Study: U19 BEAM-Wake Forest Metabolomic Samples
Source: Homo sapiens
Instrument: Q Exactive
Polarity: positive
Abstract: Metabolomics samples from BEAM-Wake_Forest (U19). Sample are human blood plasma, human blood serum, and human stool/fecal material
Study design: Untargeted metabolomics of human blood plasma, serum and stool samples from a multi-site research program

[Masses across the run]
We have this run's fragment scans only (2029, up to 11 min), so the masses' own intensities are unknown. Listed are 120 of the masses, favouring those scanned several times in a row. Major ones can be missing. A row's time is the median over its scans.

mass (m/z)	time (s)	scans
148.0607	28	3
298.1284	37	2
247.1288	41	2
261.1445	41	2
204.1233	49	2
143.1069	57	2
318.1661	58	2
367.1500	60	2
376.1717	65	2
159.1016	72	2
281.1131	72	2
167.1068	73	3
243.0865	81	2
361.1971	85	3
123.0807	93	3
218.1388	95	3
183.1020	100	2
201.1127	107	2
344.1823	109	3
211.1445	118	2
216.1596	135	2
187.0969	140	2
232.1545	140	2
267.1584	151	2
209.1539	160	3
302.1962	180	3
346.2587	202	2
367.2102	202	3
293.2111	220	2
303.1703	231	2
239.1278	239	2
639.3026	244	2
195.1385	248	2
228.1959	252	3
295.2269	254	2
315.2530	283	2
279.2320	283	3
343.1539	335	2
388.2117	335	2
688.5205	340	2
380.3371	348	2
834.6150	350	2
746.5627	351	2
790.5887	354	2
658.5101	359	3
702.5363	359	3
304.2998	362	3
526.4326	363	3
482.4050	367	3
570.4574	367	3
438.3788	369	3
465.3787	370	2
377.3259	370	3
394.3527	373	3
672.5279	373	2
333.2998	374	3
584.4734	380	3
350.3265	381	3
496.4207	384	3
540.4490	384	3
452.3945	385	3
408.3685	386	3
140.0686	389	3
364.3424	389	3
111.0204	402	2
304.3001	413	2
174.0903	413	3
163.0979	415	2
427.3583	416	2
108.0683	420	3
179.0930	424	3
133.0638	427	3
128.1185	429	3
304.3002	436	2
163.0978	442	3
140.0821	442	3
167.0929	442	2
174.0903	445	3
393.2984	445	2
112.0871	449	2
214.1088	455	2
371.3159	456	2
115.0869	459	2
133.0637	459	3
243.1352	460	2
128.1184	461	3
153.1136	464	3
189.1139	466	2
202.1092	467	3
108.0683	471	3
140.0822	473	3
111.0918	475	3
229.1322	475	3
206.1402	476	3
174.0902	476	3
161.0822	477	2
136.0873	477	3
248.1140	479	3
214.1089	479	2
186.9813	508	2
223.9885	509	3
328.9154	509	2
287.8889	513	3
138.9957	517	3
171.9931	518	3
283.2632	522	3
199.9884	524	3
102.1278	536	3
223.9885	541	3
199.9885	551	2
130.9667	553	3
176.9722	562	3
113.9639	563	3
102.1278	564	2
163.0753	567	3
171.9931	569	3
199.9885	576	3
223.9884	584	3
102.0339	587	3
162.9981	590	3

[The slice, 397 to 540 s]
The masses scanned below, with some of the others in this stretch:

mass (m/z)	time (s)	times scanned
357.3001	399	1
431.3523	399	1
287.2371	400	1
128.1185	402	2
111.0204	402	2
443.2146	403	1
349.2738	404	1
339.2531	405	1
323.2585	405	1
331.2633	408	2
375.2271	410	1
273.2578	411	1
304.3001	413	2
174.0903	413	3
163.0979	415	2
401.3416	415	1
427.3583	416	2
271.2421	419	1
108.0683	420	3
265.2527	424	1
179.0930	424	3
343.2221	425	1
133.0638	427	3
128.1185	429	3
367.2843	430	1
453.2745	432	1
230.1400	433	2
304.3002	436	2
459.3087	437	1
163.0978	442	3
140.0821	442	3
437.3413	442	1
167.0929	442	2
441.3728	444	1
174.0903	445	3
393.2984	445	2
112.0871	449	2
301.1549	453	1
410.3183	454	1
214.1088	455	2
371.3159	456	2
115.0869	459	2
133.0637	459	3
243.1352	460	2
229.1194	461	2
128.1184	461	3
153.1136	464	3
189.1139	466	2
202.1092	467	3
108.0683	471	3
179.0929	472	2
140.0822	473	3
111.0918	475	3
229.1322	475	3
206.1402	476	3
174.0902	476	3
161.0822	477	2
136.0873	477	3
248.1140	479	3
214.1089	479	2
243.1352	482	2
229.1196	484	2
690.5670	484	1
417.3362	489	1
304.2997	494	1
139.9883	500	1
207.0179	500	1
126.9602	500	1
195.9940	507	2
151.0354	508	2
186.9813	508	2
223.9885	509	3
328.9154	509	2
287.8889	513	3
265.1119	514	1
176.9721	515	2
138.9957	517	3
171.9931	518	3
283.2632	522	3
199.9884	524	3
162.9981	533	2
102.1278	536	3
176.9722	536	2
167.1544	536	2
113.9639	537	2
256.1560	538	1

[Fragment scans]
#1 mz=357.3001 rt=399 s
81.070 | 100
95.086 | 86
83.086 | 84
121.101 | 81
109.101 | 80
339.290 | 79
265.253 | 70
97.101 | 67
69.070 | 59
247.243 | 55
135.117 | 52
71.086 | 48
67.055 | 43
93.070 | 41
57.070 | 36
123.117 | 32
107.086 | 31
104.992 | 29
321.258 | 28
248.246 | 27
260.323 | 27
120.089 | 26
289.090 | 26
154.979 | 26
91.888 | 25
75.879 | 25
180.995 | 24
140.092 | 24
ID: Neutral losses: H2O to 339.290. Fragments with one fitting formula: 135.117 C10H15+, 123.117 C9H15+, 121.101 C9H13+, 109.101 C8H13+, 107.086 C8H11+, 97.101 C7H13+, 95.086 C7H11+, 93.070 C7H9+, 83.086 C6H11+, 81.070 C6H9+, 71.086 C5H11+, 69.070 C5H9+, 67.055 C5H7+, 57.070 C4H9+.

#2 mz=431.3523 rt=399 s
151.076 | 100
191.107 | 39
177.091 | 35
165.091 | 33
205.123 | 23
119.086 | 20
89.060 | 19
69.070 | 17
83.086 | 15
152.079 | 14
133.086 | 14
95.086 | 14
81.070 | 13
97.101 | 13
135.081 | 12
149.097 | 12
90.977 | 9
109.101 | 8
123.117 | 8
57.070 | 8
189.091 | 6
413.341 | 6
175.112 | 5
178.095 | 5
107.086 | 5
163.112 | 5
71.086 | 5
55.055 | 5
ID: Ion formula C28H47O3+; adduct and structure open. Likely class: Prenol lipids.
Peaks:
  55.055 = C4H7+
  57.070 = C4H9+
  69.070 = C5H9+
  71.086 = C5H11+
  81.070 = C6H9+
  83.086 = C6H11+
  95.086 = C7H11+
  97.101 = C7H13+
  107.086 = C8H11+
  109.101 = C8H13+
  119.086 = C9H11+
  123.117 = C9H15+
  135.081 = C9H11O+
  149.097 = C10H13O+
  151.076 = C9H11O2+
  163.112 = C11H15O+
  165.091 = C10H13O2+
  175.112 = C12H15O+
  177.091 = C11H13O2+
  189.091 = C12H13O2+
  191.107 = C12H15O2+
  205.123 = C13H17O2+
  413.341 = C28H45O2+ (H2O lost)

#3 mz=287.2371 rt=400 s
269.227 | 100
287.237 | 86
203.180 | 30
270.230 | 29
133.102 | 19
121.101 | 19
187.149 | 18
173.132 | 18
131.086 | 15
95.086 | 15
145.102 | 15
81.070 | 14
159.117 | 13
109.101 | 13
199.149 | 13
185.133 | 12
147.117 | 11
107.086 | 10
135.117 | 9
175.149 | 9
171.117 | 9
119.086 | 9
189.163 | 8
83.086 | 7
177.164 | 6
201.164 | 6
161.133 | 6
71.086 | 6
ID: Ion formula C20H31O+; adduct and structure open.
Peaks:
  71.086 = C5H11+
  81.070 = C6H9+
  83.086 = C6H11+
  95.086 = C7H11+
  107.086 = C8H11+
  109.101 = C8H13+
  119.086 = C9H11+
  121.101 = C9H13+
  131.086 = C10H11+
  133.102 = C10H13+
  135.117 = C10H15+
  145.102 = C11H13+
  147.117 = C11H15+
  159.117 = C12H15+
  161.133 = C12H17+
  171.117 = C13H15+
  173.132 = C13H17+
  175.149 = C13H19+
  177.164 = C13H21+
  185.133 = C14H17+
  187.149 = C14H19+
  189.163 = C14H21+ (C6H10O lost)
  199.149 = C15H19+ (C5H12O lost)
  201.164 = C15H21+ (C5H10O lost)
  203.180 = C15H23+ (C5H8O lost)
  269.227 = C20H29+ (H2O lost)
  287.237 = C20H31O+ (precursor)

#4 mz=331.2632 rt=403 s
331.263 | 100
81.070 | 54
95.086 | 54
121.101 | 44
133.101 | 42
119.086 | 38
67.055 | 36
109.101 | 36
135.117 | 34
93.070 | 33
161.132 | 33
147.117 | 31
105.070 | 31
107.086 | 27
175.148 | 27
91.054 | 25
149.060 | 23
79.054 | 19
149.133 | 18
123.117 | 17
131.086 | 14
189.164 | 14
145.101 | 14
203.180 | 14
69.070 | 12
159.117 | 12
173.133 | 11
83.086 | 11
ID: Ion formula C22H35O2+; adduct and structure open.
Peaks:
  67.055 = C5H7+
  69.070 = C5H9+
  79.054 = C6H7+
  81.070 = C6H9+
  83.086 = C6H11+
  91.054 = C7H7+
  93.070 = C7H9+
  95.086 = C7H11+
  105.070 = C8H9+
  107.086 = C8H11+
  109.101 = C8H13+
  119.086 = C9H11+
  121.101 = C9H13+
  123.117 = C9H15+
  131.086 = C10H11+
  133.101 = C10H13+
  135.117 = C10H15+
  145.101 = C11H13+
  147.117 = C11H15+
  149.060 = C9H9O2+
  149.133 = C11H17+
  159.117 = C12H15+
  161.132 = C12H17+
  173.133 = C13H17+
  175.148 = C13H19+
  189.164 = C14H21+
  203.180 = C15H23+
  331.263 = C22H35O2+ (precursor)

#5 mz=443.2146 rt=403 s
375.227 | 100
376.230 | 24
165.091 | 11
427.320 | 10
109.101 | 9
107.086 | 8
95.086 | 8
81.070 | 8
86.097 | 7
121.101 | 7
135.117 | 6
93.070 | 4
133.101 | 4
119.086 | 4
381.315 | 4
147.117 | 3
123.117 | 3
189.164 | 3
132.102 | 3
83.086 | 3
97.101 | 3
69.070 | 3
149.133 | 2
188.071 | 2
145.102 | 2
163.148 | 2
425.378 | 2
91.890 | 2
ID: Fragments with one fitting formula: 135.117 C10H15+, 121.101 C9H13+, 109.101 C8H13+, 107.086 C8H11+, 95.086 C7H11+, 86.097 C5H12N+, 81.070 C6H9+.

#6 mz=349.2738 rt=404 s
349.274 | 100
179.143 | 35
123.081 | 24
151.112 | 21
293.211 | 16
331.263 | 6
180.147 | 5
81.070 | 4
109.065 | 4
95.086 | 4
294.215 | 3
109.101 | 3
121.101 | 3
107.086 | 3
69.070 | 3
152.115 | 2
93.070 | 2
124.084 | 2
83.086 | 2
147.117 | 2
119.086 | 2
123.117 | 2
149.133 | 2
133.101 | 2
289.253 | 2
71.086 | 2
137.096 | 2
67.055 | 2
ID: Tentatively 12,15-Epoxy-13,14-dimethyleicosa-10,12,14-trienoic acid, CCCCCc1oc(C=CCCCCCCCCC(=O)O)c(C)c1C or a related isomer (C22H36O3, [M+H]+).
Peaks:
  67.055 = C5H7+
  69.070 = C5H9+
  71.086 = C5H11+
  81.070 = C6H9+
  83.086 = C6H11+
  93.070 = C7H9+
  95.086 = C7H11+
  107.086 = C8H11+
  109.065 = C7H9O+
  109.101 = C8H13+
  119.086 = C9H11+
  121.101 = C9H13+
  123.081 = C8H11O+
  123.117 = C9H15+
  133.101 = C10H13+
  137.096 = C9H13O+
  147.117 = C11H15+
  149.133 = C11H17+
  151.112 = C10H15O+
  179.143 = C12H19O+
  289.253 = C20H33O+ (C2H4O2 lost)
  293.211 = C18H29O3+ (C4H8 lost)
  331.263 = C22H35O2+ (H2O lost)
  349.274 = C22H37O3+ (precursor)

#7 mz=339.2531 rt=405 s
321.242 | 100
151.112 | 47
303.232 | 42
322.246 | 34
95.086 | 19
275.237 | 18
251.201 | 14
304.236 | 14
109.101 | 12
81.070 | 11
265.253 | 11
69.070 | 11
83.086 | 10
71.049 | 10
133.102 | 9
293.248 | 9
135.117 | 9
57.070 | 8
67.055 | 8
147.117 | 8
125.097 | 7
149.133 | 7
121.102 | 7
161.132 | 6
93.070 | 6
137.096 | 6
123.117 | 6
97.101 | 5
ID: Ion formula C20H35O4+; adduct and structure open.
Peaks:
  57.070 = C4H9+
  67.055 = C5H7+
  69.070 = C5H9+
  71.049 = C4H7O+
  81.070 = C6H9+
  83.086 = C6H11+
  93.070 = C7H9+
  95.086 = C7H11+
  97.101 = C7H13+
  109.101 = C8H13+
  121.102 = C9H13+
  123.117 = C9H15+
  125.097 = C8H13O+
  133.102 = C10H13+
  135.117 = C10H15+
  137.096 = C9H13O+
  147.117 = C11H15+
  149.133 = C11H17+
  151.112 = C10H15O+
  161.132 = C12H17+
  251.201 = C16H27O2+ (C4H8O2 lost)
  265.253 = C18H33O+ (C2H2O3 lost)
  275.237 = C19H31O+ (CH2O2 + H2O lost)
  293.248 = C19H33O2+ (CH2O2 lost)
  303.232 = C20H31O2+ (2 H2O lost)
  321.242 = C20H33O3+ (H2O lost)

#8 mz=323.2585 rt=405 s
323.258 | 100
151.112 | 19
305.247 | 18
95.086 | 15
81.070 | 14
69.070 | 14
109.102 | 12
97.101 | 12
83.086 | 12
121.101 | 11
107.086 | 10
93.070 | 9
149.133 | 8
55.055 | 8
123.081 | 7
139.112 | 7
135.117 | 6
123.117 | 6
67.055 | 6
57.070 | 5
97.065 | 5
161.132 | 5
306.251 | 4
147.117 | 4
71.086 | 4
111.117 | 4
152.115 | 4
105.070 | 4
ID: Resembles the [M+H]+ spectrum of FA 18:2;O (m/z 297.2424); the precursor differs by +C2H2. So [M+H]+ of C20H34O3. The scaffold is a hypothesis.
Peaks:
  55.055 = C4H7+
  57.070 = C4H9+
  67.055 = C5H7+
  69.070 = C5H9+
  71.086 = C5H11+
  81.070 = C6H9+
  83.086 = C6H11+
  93.070 = C7H9+
  95.086 = C7H11+
  97.065 = C6H9O+
  97.101 = C7H13+
  105.070 = C8H9+
  107.086 = C8H11+
  109.102 = C8H13+
  111.117 = C8H15+
  121.101 = C9H13+
  123.081 = C8H11O+
  123.117 = C9H15+
  135.117 = C10H15+
  139.112 = C9H15O+
  147.117 = C11H15+
  149.133 = C11H17+
  151.112 = C10H15O+
  161.132 = C12H17+
  305.247 = C20H33O2+ (H2O lost)
  323.258 = C20H35O3+ (precursor)

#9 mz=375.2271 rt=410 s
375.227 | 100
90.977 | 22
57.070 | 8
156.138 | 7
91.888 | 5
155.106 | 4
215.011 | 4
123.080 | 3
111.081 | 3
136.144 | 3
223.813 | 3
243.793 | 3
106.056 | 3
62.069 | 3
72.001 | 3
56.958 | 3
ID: Fragments with one fitting formula: 156.138 C9H18NO+, 123.080 C8H11O+, 111.081 C7H11O+, 57.070 C4H9+.

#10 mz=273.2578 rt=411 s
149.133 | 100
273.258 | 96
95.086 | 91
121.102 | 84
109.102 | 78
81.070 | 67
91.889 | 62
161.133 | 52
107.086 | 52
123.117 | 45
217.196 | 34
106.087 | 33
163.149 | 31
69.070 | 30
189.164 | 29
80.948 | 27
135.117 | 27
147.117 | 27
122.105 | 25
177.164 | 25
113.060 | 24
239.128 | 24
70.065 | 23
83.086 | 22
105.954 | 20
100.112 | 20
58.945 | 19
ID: Neutral losses: C4H8 to 217.196. Fragments with one fitting formula: 163.149 C12H19+, 161.133 C12H17+, 149.133 C11H17+, 147.117 C11H15+, 135.117 C10H15+, 123.117 C9H15+, 121.102 C9H13+, 109.102 C8H13+, 107.086 C8H11+, 95.086 C7H11+, 83.086 C6H11+, 81.070 C6H9+, 70.065 C4H8N+, 69.070 C5H9+. Commonly read as 70.065 (proline immonium), though other structures fit.

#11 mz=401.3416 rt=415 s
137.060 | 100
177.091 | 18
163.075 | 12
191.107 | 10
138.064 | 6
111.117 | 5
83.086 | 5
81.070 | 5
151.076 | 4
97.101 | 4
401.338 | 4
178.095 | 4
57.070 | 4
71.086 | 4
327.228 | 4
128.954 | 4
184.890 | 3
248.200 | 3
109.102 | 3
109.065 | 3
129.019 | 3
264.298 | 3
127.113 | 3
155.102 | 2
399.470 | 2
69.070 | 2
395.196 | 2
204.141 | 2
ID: Ion formula C27H45O2+; adduct and structure open.
Peaks:
  57.070 = C4H9+
  81.070 = C6H9+
  83.086 = C6H11+
  97.101 = C7H13+
  111.117 = C8H15+
  137.060 = C8H9O2+
  151.076 = C9H11O2+
  163.075 = C10H11O2+
  177.091 = C11H13O2+
  191.107 = C12H15O2+
  401.338 = C27H45O2+ (precursor)

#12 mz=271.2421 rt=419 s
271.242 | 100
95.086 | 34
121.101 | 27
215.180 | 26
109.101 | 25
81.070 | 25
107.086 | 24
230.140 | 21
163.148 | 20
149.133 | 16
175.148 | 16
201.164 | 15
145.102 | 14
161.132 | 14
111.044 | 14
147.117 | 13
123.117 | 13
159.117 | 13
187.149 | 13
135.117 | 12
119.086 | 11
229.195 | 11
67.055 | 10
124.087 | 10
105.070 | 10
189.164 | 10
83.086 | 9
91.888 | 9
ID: Ion formula C20H31+; adduct and structure open.
Peaks:
  67.055 = C5H7+
  81.070 = C6H9+
  83.086 = C6H11+
  95.086 = C7H11+
  105.070 = C8H9+
  107.086 = C8H11+
  109.101 = C8H13+
  119.086 = C9H11+
  121.101 = C9H13+
  123.117 = C9H15+
  135.117 = C10H15+
  145.102 = C11H13+
  147.117 = C11H15+
  149.133 = C11H17+
  159.117 = C12H15+
  161.132 = C12H17+
  163.148 = C12H19+
  175.148 = C13H19+ (C7H12 lost)
  187.149 = C14H19+ (C6H12 lost)
  189.164 = C14H21+ (C6H10 lost)
  201.164 = C15H21+ (C5H10 lost)
  215.180 = C16H23+ (C4H8 lost)
  229.195 = C17H25+ (C3H6 lost)
  271.242 = C20H31+ (precursor)

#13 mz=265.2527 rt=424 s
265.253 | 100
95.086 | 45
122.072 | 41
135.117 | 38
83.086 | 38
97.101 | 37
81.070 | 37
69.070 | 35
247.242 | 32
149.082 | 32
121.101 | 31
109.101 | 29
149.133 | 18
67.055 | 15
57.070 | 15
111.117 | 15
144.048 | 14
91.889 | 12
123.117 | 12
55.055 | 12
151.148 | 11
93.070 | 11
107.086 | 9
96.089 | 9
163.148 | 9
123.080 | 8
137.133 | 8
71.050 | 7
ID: Likely formula C18H34O2 ([M+H-H2O]+, ion C18H33O+).
Peaks:
  55.055 = C4H7+
  57.070 = C4H9+
  67.055 = C5H7+
  69.070 = C5H9+
  71.050 = C4H7O+
  81.070 = C6H9+
  83.086 = C6H11+
  93.070 = C7H9+
  95.086 = C7H11+
  97.101 = C7H13+
  107.086 = C8H11+
  109.101 = C8H13+
  111.117 = C8H15+
  121.101 = C9H13+
  123.080 = C8H11O+
  123.117 = C9H15+
  135.117 = C10H15+
  137.133 = C10H17+
  149.133 = C11H17+
  151.148 = C11H19+
  163.148 = C12H19+
  247.242 = C18H31+ (H2O lost)
  265.253 = C18H33O+ (precursor)

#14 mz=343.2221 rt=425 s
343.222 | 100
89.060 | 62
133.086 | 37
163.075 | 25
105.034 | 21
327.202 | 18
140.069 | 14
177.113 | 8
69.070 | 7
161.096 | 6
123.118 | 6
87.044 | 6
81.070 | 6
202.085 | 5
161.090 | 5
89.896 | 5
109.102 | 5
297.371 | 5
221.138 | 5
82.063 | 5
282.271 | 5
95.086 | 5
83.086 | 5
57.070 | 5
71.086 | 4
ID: Fragments with one fitting formula: 133.086 C6H13O3+, 109.102 C8H13+, 95.086 C7H11+, 89.060 C4H9O2+, 87.044 C4H7O2+, 83.086 C6H11+, 81.070 C6H9+, 71.086 C5H11+, 69.070 C5H9+, 57.070 C4H9+. Commonly read as 133.086 (polyethylene glycol unit), 89.060 (polyethylene glycol unit), though other structures fit. Candidate ion formulas, none certain: C17H31N2O5+, score 0.13.

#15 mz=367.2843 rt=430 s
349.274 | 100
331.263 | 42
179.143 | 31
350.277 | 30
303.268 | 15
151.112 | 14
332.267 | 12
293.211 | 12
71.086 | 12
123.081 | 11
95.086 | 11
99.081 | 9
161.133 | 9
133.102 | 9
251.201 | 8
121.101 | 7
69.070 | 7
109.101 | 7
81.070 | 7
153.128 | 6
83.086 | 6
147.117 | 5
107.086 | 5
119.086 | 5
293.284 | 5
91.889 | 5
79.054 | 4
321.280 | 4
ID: Likely formula C22H38O4 ([M+H]+, ion C22H39O4+).
Peaks:
  69.070 = C5H9+
  71.086 = C5H11+
  79.054 = C6H7+
  81.070 = C6H9+
  83.086 = C6H11+
  95.086 = C7H11+
  99.081 = C6H11O+
  107.086 = C8H11+
  109.101 = C8H13+
  119.086 = C9H11+
  121.101 = C9H13+
  123.081 = C8H11O+
  133.102 = C10H13+
  147.117 = C11H15+
  151.112 = C10H15O+
  153.128 = C10H17O+
  161.133 = C12H17+
  179.143 = C12H19O+
  251.201 = C16H27O2+
  293.211 = C18H29O3+ (C4H10O lost)
  293.284 = C20H37O+ (C2H2O3 lost)
  303.268 = C21H35O+ (CH2O2 + H2O lost)
  321.280 = C21H37O2+ (CH2O2 lost)
  331.263 = C22H35O2+ (2 H2O lost)
  349.274 = C22H37O3+ (H2O lost)

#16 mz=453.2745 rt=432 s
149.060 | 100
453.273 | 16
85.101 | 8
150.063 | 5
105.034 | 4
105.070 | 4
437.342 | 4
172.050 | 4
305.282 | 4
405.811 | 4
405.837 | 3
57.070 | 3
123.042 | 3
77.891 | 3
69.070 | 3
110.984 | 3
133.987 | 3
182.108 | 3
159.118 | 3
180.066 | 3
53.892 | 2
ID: Ion formula probably C27H37N2O4+.
Peaks:
  85.101 = C6H13+
  105.034 = C7H5O+
  105.070 = C8H9+
  149.060 = C9H9O2+
  453.273 = C27H37N2O4+ (precursor)

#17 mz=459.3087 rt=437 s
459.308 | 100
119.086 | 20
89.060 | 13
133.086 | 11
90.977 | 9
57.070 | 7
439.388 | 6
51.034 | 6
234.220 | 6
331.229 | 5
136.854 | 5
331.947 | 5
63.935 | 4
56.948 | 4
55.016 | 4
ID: Ion formula probably C26H44NaO5+.
Peaks:
  55.016 = CH4NaO+
  57.070 = C4H9+
  119.086 = C9H11+
  459.308 = C26H44NaO5+ (precursor)

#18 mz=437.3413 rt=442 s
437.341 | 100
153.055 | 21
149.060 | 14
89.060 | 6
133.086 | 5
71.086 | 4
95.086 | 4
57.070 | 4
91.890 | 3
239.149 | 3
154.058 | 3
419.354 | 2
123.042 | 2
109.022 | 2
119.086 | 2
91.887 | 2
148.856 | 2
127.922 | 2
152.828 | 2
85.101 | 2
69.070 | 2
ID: Ion formula probably C30H45O2+. This scan alone may not settle the call.

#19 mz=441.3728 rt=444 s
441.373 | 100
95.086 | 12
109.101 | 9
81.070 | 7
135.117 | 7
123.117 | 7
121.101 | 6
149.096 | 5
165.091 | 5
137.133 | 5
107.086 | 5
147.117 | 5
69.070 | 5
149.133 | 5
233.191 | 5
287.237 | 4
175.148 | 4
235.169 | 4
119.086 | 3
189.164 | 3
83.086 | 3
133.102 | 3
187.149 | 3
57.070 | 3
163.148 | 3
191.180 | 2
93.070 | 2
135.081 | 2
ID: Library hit: 11-oxo-alpha-amyrin; C30H48O2; [M+H]+; CC1CCC2(C)CCC3(C)C(=CC(=O)C4C5(C)CCC(O)C(C)(C)C5CCC43C)C2C1C.
Peaks:
  69.070 = C5H9+
  81.070 = C6H9+
  83.086 = C6H11+
  93.070 = C7H9+
  95.086 = C7H11+
  107.086 = C8H11+
  109.101 = C8H13+
  119.086 = C9H11+
  121.101 = C9H13+
  123.117 = C9H15+
  133.102 = C10H13+
  135.081 = C9H11O+
  135.117 = C10H15+
  137.133 = C10H17+
  147.117 = C11H15+
  149.096 = C10H13O+
  149.133 = C11H17+
  163.148 = C12H19+
  175.148 = C13H19+
  187.149 = C14H19+
  189.164 = C14H21+
  191.180 = C14H23+
  233.191 = C16H25O+
  235.169 = C15H23O2+
  287.237 = C20H31O+
  441.373 = C30H49O2+ (precursor)

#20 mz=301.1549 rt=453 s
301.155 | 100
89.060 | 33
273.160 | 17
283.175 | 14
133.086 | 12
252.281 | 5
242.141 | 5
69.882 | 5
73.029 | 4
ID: Ion formula probably C17H21N2O3+.
Peaks:
  73.029 = C3H5O2+
  242.141 = C15H18N2O+•
  273.160 = C16H21N2O2+ (CO lost)
  301.155 = C17H21N2O3+ (precursor)

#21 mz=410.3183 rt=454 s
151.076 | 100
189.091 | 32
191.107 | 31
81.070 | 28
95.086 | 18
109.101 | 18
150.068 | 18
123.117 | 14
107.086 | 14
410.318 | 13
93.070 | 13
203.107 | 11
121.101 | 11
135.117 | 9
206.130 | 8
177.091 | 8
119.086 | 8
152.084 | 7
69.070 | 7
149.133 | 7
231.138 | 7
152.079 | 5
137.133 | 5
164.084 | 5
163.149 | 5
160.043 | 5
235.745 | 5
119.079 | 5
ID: Level 4: C28H42O2+.
Peaks:
  69.070 = C5H9+
  81.070 = C6H9+
  93.070 = C7H9+
  95.086 = C7H11+
  107.086 = C8H11+
  109.101 = C8H13+
  119.086 = C9H11+
  121.101 = C9H13+
  123.117 = C9H15+
  135.117 = C10H15+
  137.133 = C10H17+
  149.133 = C11H17+
  150.068 = C9H10O2+•
  151.076 = C9H11O2+
  163.149 = C12H19+
  177.091 = C11H13O2+
  189.091 = C12H13O2+
  191.107 = C12H15O2+
  203.107 = C13H15O2+
  231.138 = C15H19O2+
  410.318 = C28H42O2+ (precursor)

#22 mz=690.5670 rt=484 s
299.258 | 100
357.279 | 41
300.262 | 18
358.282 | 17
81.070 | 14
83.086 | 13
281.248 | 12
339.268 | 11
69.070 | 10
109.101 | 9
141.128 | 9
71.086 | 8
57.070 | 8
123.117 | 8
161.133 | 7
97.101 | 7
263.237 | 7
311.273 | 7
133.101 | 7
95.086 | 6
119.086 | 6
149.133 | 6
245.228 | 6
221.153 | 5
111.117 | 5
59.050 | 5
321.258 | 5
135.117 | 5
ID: Likely formula C42H72O6 ([M+NH4]+, ion C42H76NO6+).
Peaks:
  57.070 = C4H9+
  59.050 = C3H7O+
  69.070 = C5H9+
  71.086 = C5H11+
  81.070 = C6H9+
  83.086 = C6H11+
  95.086 = C7H11+
  97.101 = C7H13+
  109.101 = C8H13+
  111.117 = C8H15+
  119.086 = C9H11+
  123.117 = C9H15+
  133.101 = C10H13+
  135.117 = C10H15+
  141.128 = C9H17O+
  149.133 = C11H17+
  161.133 = C12H17+
  221.153 = C14H21O2+
  245.228 = C18H29+
  263.237 = C18H31O+
  281.248 = C18H33O2+
  299.258 = C18H35O3+
  311.273 = C23H35+
  321.258 = C24H33+
  339.268 = C24H35O+
  357.279 = C24H37O2+

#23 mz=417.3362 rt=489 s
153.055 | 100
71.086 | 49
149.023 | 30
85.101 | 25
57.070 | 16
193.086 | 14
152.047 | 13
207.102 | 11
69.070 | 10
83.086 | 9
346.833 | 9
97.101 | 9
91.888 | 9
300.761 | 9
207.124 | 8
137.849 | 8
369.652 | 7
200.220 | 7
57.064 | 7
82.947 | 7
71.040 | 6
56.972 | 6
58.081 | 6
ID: Ion formula C27H45O3+; adduct and structure open.
Peaks:
  57.070 = C4H9+
  69.070 = C5H9+
  71.086 = C5H11+
  83.086 = C6H11+
  85.101 = C6H13+
  97.101 = C7H13+
  149.023 = C8H5O3+
  152.047 = C8H8O3+•
  153.055 = C8H9O3+
  193.086 = C11H13O3+
  207.102 = C12H15O3+

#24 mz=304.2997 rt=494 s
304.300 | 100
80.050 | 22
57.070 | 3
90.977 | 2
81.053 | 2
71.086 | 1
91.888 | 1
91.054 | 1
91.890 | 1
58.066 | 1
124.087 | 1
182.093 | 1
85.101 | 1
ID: Cetylpyridinium, CCCCCCCCCCCCCCCC[n+]1ccccc1 or a close isomer (C21H38N, [M]+).
Peaks:
  57.070 = C4H9+
  71.086 = C5H11+
  80.050 = C5H6N+
  304.300 = C21H38N+ (precursor)
Ranked candidates for C21H38N [M]+:
  Cetylpyridinium, CCCCCCCCCCCCCCCC[n+]1ccccc1 48%
  not listed 52%

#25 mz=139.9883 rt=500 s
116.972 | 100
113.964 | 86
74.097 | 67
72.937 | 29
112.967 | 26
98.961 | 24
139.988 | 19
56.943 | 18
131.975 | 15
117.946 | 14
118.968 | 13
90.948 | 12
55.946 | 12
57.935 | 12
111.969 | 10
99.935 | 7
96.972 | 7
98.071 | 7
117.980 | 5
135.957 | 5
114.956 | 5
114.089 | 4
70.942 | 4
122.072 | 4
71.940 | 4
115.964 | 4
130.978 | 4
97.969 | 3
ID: Likely inorganic or metal-containing ion.

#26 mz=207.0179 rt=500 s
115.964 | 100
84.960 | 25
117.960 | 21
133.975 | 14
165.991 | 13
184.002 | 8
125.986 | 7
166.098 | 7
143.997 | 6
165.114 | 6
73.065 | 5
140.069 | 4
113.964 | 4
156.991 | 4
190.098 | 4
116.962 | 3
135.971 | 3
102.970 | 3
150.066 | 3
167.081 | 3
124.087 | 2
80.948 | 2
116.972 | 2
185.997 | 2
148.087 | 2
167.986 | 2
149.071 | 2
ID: Likely inorganic or metal-containing ion. This scan alone may not settle the call.

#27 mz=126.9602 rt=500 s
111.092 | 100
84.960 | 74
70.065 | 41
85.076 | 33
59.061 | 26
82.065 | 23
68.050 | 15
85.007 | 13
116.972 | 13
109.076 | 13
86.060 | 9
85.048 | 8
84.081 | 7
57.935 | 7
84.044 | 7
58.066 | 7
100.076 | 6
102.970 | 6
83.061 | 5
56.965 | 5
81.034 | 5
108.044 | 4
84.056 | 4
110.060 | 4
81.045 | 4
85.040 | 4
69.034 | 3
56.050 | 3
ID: Likely inorganic or metal-containing ion. This scan alone may not settle the call.

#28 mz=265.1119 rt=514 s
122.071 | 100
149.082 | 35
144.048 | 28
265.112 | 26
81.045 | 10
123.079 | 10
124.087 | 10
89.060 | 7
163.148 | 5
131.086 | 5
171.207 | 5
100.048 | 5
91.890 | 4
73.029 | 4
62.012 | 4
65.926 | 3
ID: Ion formula C12H17N4OS+; adduct and structure open. Likely class: Diazines.
Peaks:
  81.045 = C4H5N2+
  122.071 = C6H8N3+
  124.087 = C6H10N3+
  131.086 = C10H11+
  144.048 = C6H10NOS+
  149.082 = C7H9N4+
  265.112 = C12H17N4OS+ (precursor)

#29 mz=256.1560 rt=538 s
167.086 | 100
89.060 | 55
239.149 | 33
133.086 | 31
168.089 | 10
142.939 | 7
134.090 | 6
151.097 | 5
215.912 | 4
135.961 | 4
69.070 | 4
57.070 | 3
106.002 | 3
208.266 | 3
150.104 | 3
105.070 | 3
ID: Fragments with one fitting formula: 151.097 C6H15O4+, 133.086 C6H13O3+, 89.060 C4H9O2+. Commonly read as 133.086 (polyethylene glycol unit), 89.060 (polyethylene glycol unit), though other structures fit.

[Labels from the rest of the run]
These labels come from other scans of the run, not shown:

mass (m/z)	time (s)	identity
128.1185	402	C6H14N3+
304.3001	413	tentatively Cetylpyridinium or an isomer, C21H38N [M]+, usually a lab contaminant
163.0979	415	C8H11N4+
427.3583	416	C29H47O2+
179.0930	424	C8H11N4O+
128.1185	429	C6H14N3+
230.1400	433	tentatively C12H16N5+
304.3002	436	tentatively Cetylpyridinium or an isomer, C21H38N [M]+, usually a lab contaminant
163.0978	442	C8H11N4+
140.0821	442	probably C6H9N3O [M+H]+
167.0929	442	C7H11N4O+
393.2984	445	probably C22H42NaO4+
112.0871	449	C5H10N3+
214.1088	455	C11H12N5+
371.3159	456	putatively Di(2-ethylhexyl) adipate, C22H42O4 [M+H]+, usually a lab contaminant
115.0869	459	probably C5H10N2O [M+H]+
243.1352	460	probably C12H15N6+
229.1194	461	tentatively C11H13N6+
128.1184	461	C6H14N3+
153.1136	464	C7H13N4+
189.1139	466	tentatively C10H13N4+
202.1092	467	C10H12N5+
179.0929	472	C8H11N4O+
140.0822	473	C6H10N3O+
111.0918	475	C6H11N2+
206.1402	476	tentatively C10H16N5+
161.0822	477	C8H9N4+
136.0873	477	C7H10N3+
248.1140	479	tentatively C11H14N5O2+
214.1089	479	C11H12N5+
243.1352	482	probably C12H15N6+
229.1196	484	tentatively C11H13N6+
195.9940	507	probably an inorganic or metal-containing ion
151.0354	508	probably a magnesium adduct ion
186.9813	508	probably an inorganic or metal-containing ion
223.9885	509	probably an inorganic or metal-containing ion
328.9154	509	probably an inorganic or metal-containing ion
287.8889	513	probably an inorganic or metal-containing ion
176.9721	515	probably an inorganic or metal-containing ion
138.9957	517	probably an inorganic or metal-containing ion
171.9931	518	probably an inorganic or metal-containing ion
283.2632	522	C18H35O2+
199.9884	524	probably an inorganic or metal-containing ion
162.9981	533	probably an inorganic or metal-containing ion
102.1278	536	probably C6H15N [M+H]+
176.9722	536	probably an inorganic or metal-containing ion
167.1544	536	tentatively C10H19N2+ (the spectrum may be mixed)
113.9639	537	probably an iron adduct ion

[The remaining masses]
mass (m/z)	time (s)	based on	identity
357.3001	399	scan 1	unknown
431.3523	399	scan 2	C28H47O3+
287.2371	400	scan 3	C20H31O+
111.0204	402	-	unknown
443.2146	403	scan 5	unknown
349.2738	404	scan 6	tentatively 12,15-Epoxy-13,14-dimethyleicosa-10,12,14-trienoic acid or an isomer, C22H36O3 [M+H]+
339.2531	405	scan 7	C20H35O4+
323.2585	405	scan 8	probably C20H34O3 [M+H]+
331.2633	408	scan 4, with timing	probably [M+H-H2O]+ of the molecule that gives 349.2738 (C22H36O3)
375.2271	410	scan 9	unknown
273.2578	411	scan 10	unknown
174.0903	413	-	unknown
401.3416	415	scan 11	C27H45O2+
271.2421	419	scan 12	C20H31+
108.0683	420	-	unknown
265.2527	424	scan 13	probably C18H34O2 [M+H-H2O]+
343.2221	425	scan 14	unknown
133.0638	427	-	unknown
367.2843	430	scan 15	probably C22H38O4 [M+H]+
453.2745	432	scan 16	tentatively C27H37N2O4+
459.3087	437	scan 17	tentatively C26H44NaO5+
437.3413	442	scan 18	tentatively C30H45O2+
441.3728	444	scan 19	putatively 11-oxo-alpha-amyrin, C30H48O2 [M+H]+
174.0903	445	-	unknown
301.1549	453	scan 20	tentatively C17H21N2O3+
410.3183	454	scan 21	C28H42O2+
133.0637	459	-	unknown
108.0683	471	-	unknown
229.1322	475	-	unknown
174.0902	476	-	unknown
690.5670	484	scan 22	probably C42H72O6 [M+NH4]+
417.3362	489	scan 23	C27H45O3+
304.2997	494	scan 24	Cetylpyridinium or an isomer, C21H38N [M]+, usually a lab contaminant
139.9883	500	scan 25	probably an inorganic or metal-containing ion
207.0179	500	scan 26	probably an inorganic or metal-containing ion
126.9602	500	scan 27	probably an inorganic or metal-containing ion
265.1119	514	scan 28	C12H17N4OS+
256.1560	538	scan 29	unknown

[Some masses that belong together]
- At 404 s, 2 masses probably come from one molecule, tentatively 12,15-Epoxy-13,14-dimethyleicosa-10,12,14-trienoic acid or an isomer (C22H36O3): 349.2738 [M+H]+ and 331.2633 [M+H-H2O]+.